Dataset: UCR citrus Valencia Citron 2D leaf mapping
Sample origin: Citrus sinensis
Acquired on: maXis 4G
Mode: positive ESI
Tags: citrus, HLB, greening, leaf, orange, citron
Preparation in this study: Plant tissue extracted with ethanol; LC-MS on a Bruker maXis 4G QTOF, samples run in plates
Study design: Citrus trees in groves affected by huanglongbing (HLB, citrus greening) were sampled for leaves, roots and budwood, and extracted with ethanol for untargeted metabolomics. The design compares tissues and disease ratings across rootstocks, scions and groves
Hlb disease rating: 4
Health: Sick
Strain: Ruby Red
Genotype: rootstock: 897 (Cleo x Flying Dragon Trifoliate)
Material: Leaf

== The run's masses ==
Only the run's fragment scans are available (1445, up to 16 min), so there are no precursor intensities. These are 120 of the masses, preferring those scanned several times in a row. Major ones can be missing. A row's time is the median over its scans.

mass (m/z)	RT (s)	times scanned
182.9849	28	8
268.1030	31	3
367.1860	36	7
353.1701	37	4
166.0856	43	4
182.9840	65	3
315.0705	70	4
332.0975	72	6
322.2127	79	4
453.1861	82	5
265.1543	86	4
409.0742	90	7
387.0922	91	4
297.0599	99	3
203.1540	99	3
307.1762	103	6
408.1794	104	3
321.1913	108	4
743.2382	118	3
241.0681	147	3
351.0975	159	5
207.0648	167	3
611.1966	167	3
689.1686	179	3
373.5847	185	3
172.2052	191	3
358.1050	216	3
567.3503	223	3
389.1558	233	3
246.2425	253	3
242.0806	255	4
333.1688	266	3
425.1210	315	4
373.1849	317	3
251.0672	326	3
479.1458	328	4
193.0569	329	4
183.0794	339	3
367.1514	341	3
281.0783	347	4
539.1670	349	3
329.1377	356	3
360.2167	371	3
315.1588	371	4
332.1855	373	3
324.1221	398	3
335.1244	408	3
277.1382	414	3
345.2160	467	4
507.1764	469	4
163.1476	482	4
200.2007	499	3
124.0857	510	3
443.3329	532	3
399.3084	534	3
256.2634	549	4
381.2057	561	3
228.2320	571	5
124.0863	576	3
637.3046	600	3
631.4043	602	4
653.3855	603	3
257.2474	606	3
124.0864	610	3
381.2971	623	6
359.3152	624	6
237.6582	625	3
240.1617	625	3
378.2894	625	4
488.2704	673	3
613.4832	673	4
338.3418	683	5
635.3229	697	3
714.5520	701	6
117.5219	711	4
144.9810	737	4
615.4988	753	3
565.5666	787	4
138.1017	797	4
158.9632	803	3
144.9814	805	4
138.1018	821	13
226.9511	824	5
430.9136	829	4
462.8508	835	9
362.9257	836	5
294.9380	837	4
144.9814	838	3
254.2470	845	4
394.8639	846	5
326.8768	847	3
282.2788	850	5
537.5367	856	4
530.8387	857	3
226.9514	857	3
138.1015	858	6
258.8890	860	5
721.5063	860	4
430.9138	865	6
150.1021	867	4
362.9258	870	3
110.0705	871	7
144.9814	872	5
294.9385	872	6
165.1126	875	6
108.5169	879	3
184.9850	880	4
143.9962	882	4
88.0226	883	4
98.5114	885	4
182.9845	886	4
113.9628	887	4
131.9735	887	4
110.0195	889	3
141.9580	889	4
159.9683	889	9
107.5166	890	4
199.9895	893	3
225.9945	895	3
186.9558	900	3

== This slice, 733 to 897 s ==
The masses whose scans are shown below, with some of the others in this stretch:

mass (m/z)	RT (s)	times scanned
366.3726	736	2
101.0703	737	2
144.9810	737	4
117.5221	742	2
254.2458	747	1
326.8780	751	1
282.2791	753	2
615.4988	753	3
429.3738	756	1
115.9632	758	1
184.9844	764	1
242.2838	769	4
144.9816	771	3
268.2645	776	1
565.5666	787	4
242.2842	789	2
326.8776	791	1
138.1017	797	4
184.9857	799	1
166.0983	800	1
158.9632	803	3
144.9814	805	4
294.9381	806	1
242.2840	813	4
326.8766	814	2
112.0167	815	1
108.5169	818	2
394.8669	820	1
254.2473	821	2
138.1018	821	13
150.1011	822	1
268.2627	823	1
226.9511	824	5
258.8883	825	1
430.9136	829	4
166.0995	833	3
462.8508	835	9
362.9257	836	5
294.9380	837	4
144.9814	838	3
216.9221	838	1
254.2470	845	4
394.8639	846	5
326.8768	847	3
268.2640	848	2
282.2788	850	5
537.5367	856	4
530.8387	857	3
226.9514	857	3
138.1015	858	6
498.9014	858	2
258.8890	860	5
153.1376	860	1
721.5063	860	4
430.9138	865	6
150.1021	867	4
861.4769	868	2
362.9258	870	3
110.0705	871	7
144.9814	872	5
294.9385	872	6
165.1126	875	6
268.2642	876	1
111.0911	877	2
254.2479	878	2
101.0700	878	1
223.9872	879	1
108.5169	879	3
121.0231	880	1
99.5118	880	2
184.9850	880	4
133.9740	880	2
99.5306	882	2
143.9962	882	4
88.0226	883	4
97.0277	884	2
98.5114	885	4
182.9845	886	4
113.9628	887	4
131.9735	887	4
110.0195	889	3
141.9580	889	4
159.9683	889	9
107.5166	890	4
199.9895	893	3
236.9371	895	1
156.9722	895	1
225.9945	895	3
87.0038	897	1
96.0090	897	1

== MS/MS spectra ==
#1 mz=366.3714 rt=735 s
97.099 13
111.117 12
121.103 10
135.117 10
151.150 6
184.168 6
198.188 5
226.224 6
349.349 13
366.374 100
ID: Probably FA 24:1 amide, C24H47NO, as [M+H]+.

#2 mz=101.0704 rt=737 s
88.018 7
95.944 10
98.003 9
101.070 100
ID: Best ion formula, uncertain: C4H9N2O+.

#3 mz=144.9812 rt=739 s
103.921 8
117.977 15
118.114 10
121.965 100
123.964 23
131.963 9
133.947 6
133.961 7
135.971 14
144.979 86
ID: Likely inorganic or metal-containing ion.

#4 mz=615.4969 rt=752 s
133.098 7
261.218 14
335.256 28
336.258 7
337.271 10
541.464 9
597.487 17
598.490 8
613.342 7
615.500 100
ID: Ion C39H67O5+, likely [M+H]+ of C39H66O5; structure open.

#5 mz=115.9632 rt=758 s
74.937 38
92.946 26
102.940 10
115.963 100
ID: Likely inorganic or metal-containing ion. A better scan would help confirm this.

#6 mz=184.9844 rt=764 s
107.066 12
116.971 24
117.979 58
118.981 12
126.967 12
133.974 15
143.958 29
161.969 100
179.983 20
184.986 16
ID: Likely inorganic or metal-containing ion.

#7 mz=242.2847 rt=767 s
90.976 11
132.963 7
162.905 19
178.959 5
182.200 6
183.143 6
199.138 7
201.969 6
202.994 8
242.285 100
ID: Best ion formula, uncertain: C16H36N+.

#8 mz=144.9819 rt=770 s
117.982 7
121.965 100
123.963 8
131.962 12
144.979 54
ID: Likely inorganic or metal-containing ion.

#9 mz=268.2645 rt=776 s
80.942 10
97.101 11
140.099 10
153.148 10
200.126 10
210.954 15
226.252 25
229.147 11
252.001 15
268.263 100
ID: Best ion formula, uncertain: C17H34NO+. A better scan would help confirm this.

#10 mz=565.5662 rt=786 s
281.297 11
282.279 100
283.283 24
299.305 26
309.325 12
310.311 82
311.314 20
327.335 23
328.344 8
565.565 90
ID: [M+H]+ of C36H72N2O2; probably N-[2-(hexadecanoylamino)ethyl]octadecanamide, CCCCCCCCCCCCCCCCCC(=O)NCCNC(=O)CCCCCCCCCCCCCCC or a near isomer.
Peak assignments: m/z 565.565 precursor; m/z 327.335 C20H43N2O+; m/z 310.311 C20H40NO+; m/z 309.325 C20H41N2+; m/z 299.305 C18H39N2O+; m/z 282.279 C18H36NO+; m/z 281.297 C18H37N2+

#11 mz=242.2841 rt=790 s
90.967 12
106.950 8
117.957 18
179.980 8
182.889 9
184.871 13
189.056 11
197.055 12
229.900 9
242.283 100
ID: Best ion formula, uncertain: C16H36N+.

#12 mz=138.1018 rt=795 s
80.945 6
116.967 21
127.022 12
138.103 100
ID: Best ion formula, uncertain: C7H12N3+.

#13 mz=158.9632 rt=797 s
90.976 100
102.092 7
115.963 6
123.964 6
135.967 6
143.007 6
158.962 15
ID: Likely salt cluster ion.

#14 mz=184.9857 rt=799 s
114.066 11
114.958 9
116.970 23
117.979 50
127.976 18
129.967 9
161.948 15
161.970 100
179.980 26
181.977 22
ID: Likely inorganic or metal-containing ion.

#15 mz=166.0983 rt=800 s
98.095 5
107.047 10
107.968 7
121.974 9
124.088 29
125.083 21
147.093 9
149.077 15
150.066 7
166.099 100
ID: Best ion formula, uncertain: C8H12N3O+. A better scan would help confirm this.

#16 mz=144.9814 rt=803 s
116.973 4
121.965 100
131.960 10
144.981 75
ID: Likely inorganic or metal-containing ion.

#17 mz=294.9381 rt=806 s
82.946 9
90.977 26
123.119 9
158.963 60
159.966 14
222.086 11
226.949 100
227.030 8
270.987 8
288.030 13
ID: Likely salt cluster ion.

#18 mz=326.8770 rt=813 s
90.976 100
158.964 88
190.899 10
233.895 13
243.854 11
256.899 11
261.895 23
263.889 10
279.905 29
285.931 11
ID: Likely inorganic or metal-containing ion. A better scan would help confirm this.

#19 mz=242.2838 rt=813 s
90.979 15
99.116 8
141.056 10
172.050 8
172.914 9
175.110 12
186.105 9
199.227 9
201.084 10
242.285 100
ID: Best ion formula, uncertain: C16H36N+.

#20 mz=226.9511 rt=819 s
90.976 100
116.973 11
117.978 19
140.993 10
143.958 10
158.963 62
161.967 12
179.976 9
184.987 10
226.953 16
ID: Likely salt cluster ion. A better scan would help confirm this.

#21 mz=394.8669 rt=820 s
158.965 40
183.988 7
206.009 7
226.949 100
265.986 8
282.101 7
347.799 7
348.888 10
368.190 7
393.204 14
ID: Reads as salt cluster ion (C3H7O8Cl2Na5K+). A better scan would help confirm this.

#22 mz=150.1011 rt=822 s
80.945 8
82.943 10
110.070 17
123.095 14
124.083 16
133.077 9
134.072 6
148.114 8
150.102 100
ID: The ion is C8H12N3+. A better scan would help confirm this.

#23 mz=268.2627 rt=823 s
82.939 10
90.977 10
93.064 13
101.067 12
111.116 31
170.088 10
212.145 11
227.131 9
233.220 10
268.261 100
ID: Best ion formula, uncertain: C17H34NO+. A better scan would help confirm this.

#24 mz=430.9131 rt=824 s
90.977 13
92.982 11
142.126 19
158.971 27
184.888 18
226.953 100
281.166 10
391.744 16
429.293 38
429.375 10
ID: Likely salt cluster ion. A better scan would help confirm this.

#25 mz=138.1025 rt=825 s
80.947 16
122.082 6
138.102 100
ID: Best ion formula, uncertain: C7H12N3+.

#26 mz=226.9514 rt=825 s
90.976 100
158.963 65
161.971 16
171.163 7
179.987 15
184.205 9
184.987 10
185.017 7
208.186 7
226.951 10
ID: Likely salt cluster ion.

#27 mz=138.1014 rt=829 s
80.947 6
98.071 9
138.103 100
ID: Ion C7H12N3+, likely [M+H]+ of C7H11N3; structure open. A better scan would help confirm this.
Ranked candidates for C7H11N3 [M+H]+: 3-aminoheptanedinitrile, N#CCCCC(N)CC#N 0.11; 2-methyl-5,6,7,7a-tetrahydro-3H-imidazo[4,5-b]pyridine, CC1=NC2CCCN=C2N1 0.03; 1-cyclopropyl-3,5-dimethyl-1,2,4-triazole, Cc1nc(C)n(C2CC2)n1 0.03; other 0.83
Peak assignments: m/z 138.103 precursor; m/z 98.071 C4H8N3+

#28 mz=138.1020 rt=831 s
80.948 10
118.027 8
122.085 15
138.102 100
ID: The ion is C7H12N3+. A better scan would help confirm this.

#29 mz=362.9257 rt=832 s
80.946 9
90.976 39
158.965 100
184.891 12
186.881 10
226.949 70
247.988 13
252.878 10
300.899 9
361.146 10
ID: Likely salt cluster ion. A better scan would help confirm this.

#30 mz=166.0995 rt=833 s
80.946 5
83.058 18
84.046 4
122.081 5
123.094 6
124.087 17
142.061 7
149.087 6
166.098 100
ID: Losses from the precursor: HNCO to 123.094. Low-mass fragments fit 84.046 C4H6NO+. Commonly read as 84.046 (glutamate or glutamine fragment), though other structures fit.

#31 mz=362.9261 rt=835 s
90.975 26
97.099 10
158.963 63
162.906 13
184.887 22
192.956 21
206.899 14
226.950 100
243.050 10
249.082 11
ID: Likely salt cluster ion.

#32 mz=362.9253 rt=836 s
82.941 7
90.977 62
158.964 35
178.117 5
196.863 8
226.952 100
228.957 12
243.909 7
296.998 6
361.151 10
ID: Likely salt cluster ion.

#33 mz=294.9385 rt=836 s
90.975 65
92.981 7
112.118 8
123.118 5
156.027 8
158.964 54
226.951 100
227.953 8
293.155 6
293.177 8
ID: Likely salt cluster ion.

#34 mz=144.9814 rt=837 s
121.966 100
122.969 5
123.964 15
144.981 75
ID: Likely inorganic or metal-containing ion.

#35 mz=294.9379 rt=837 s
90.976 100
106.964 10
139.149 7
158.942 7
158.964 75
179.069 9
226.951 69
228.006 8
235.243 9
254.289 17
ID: Likely salt cluster ion.

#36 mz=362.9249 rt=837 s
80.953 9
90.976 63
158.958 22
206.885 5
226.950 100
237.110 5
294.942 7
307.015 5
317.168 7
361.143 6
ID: Likely salt cluster ion.

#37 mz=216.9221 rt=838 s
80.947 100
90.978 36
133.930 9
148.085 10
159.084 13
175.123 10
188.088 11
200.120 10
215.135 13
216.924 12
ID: Best ion formula, uncertain: C5H4Cl3O3+. A better scan would help confirm this. Much of the strong signal is not assigned to this ion.

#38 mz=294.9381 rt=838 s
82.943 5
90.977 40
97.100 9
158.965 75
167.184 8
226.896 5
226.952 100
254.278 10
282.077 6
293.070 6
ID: Likely salt cluster ion.

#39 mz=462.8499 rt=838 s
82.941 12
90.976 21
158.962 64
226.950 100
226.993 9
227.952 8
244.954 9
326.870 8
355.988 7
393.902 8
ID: Likely inorganic or metal-containing ion.

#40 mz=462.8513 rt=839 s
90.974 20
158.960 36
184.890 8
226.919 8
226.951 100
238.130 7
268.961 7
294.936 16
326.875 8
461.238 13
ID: Likely inorganic or metal-containing ion. A better scan would help confirm this.

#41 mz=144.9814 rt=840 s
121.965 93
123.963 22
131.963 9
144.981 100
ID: Likely inorganic or metal-containing ion.

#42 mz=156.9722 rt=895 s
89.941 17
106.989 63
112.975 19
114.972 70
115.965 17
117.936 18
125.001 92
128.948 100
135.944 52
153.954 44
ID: Likely inorganic or metal-containing ion. A better scan would help confirm this.

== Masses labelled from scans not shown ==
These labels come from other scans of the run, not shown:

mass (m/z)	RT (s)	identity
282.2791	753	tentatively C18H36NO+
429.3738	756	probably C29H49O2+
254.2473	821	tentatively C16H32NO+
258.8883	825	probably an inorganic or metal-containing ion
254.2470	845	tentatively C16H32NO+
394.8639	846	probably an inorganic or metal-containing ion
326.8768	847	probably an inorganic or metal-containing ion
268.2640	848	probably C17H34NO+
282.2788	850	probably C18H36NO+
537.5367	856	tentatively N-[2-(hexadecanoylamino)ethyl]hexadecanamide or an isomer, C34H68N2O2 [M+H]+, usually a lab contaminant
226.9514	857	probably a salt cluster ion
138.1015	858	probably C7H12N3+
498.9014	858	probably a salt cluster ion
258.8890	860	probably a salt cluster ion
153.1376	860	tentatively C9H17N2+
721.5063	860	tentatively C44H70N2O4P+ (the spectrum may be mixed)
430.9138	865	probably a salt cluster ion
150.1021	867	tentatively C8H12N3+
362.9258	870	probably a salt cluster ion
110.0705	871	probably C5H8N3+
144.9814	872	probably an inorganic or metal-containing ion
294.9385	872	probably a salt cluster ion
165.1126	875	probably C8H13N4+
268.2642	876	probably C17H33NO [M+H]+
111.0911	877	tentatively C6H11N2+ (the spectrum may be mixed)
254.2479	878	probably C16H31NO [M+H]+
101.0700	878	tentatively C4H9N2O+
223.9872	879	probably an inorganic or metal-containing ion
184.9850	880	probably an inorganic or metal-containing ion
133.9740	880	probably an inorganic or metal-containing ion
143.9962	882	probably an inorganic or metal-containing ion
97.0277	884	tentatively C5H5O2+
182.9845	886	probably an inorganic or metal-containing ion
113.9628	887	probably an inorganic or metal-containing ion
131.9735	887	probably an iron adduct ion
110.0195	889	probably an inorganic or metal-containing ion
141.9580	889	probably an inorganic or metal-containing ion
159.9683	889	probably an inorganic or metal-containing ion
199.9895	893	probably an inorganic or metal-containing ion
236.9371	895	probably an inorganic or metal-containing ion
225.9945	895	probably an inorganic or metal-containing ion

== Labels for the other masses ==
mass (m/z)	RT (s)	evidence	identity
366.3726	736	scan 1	likely FA 24:1 amide, C24H47NO [M+H]+, usually a lab contaminant
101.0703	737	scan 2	tentatively C4H9N2O+
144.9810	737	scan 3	probably an inorganic or metal-containing ion
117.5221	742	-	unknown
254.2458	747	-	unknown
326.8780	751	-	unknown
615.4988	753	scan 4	probably C39H66O5 [M+H]+
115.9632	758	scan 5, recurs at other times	probably an inorganic or metal-containing ion (perhaps background, or a peak's tail)
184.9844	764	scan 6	probably an inorganic or metal-containing ion
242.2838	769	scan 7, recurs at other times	tentatively C16H36N+ (perhaps background, or a peak's tail)
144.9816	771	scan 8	probably an inorganic or metal-containing ion
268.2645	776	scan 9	tentatively C17H34NO+
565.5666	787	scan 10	likely N-[2-(hexadecanoylamino)ethyl]octadecanamide or an isomer, C36H72N2O2 [M+H]+, usually a lab contaminant
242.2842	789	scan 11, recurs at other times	tentatively C16H36N+ (perhaps background, or a peak's tail)
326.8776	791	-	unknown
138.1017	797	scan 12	tentatively C7H12N3+
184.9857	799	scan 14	probably an inorganic or metal-containing ion
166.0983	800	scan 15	tentatively C8H12N3O+
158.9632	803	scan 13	probably a salt cluster ion
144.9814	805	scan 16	probably an inorganic or metal-containing ion
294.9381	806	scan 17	probably a salt cluster ion
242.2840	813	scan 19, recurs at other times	tentatively C16H36N+ (perhaps background, or a peak's tail)
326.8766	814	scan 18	probably an inorganic or metal-containing ion
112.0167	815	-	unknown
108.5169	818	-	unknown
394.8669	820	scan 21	probably a salt cluster ion
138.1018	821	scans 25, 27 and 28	probably C7H11N3 [M+H]+
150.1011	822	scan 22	probably C8H12N3+
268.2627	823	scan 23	tentatively C17H34NO+
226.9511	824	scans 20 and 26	probably a salt cluster ion
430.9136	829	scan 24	probably a salt cluster ion
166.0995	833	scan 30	unknown
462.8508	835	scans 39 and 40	probably an inorganic or metal-containing ion
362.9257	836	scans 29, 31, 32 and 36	probably a salt cluster ion
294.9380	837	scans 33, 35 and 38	probably a salt cluster ion
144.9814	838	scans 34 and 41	probably an inorganic or metal-containing ion
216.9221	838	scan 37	tentatively C5H4Cl3O3+ (the spectrum may be mixed)
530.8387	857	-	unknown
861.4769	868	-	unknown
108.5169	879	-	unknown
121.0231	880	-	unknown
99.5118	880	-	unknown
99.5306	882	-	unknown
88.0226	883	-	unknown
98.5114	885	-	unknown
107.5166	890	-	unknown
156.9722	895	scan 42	probably an inorganic or metal-containing ion
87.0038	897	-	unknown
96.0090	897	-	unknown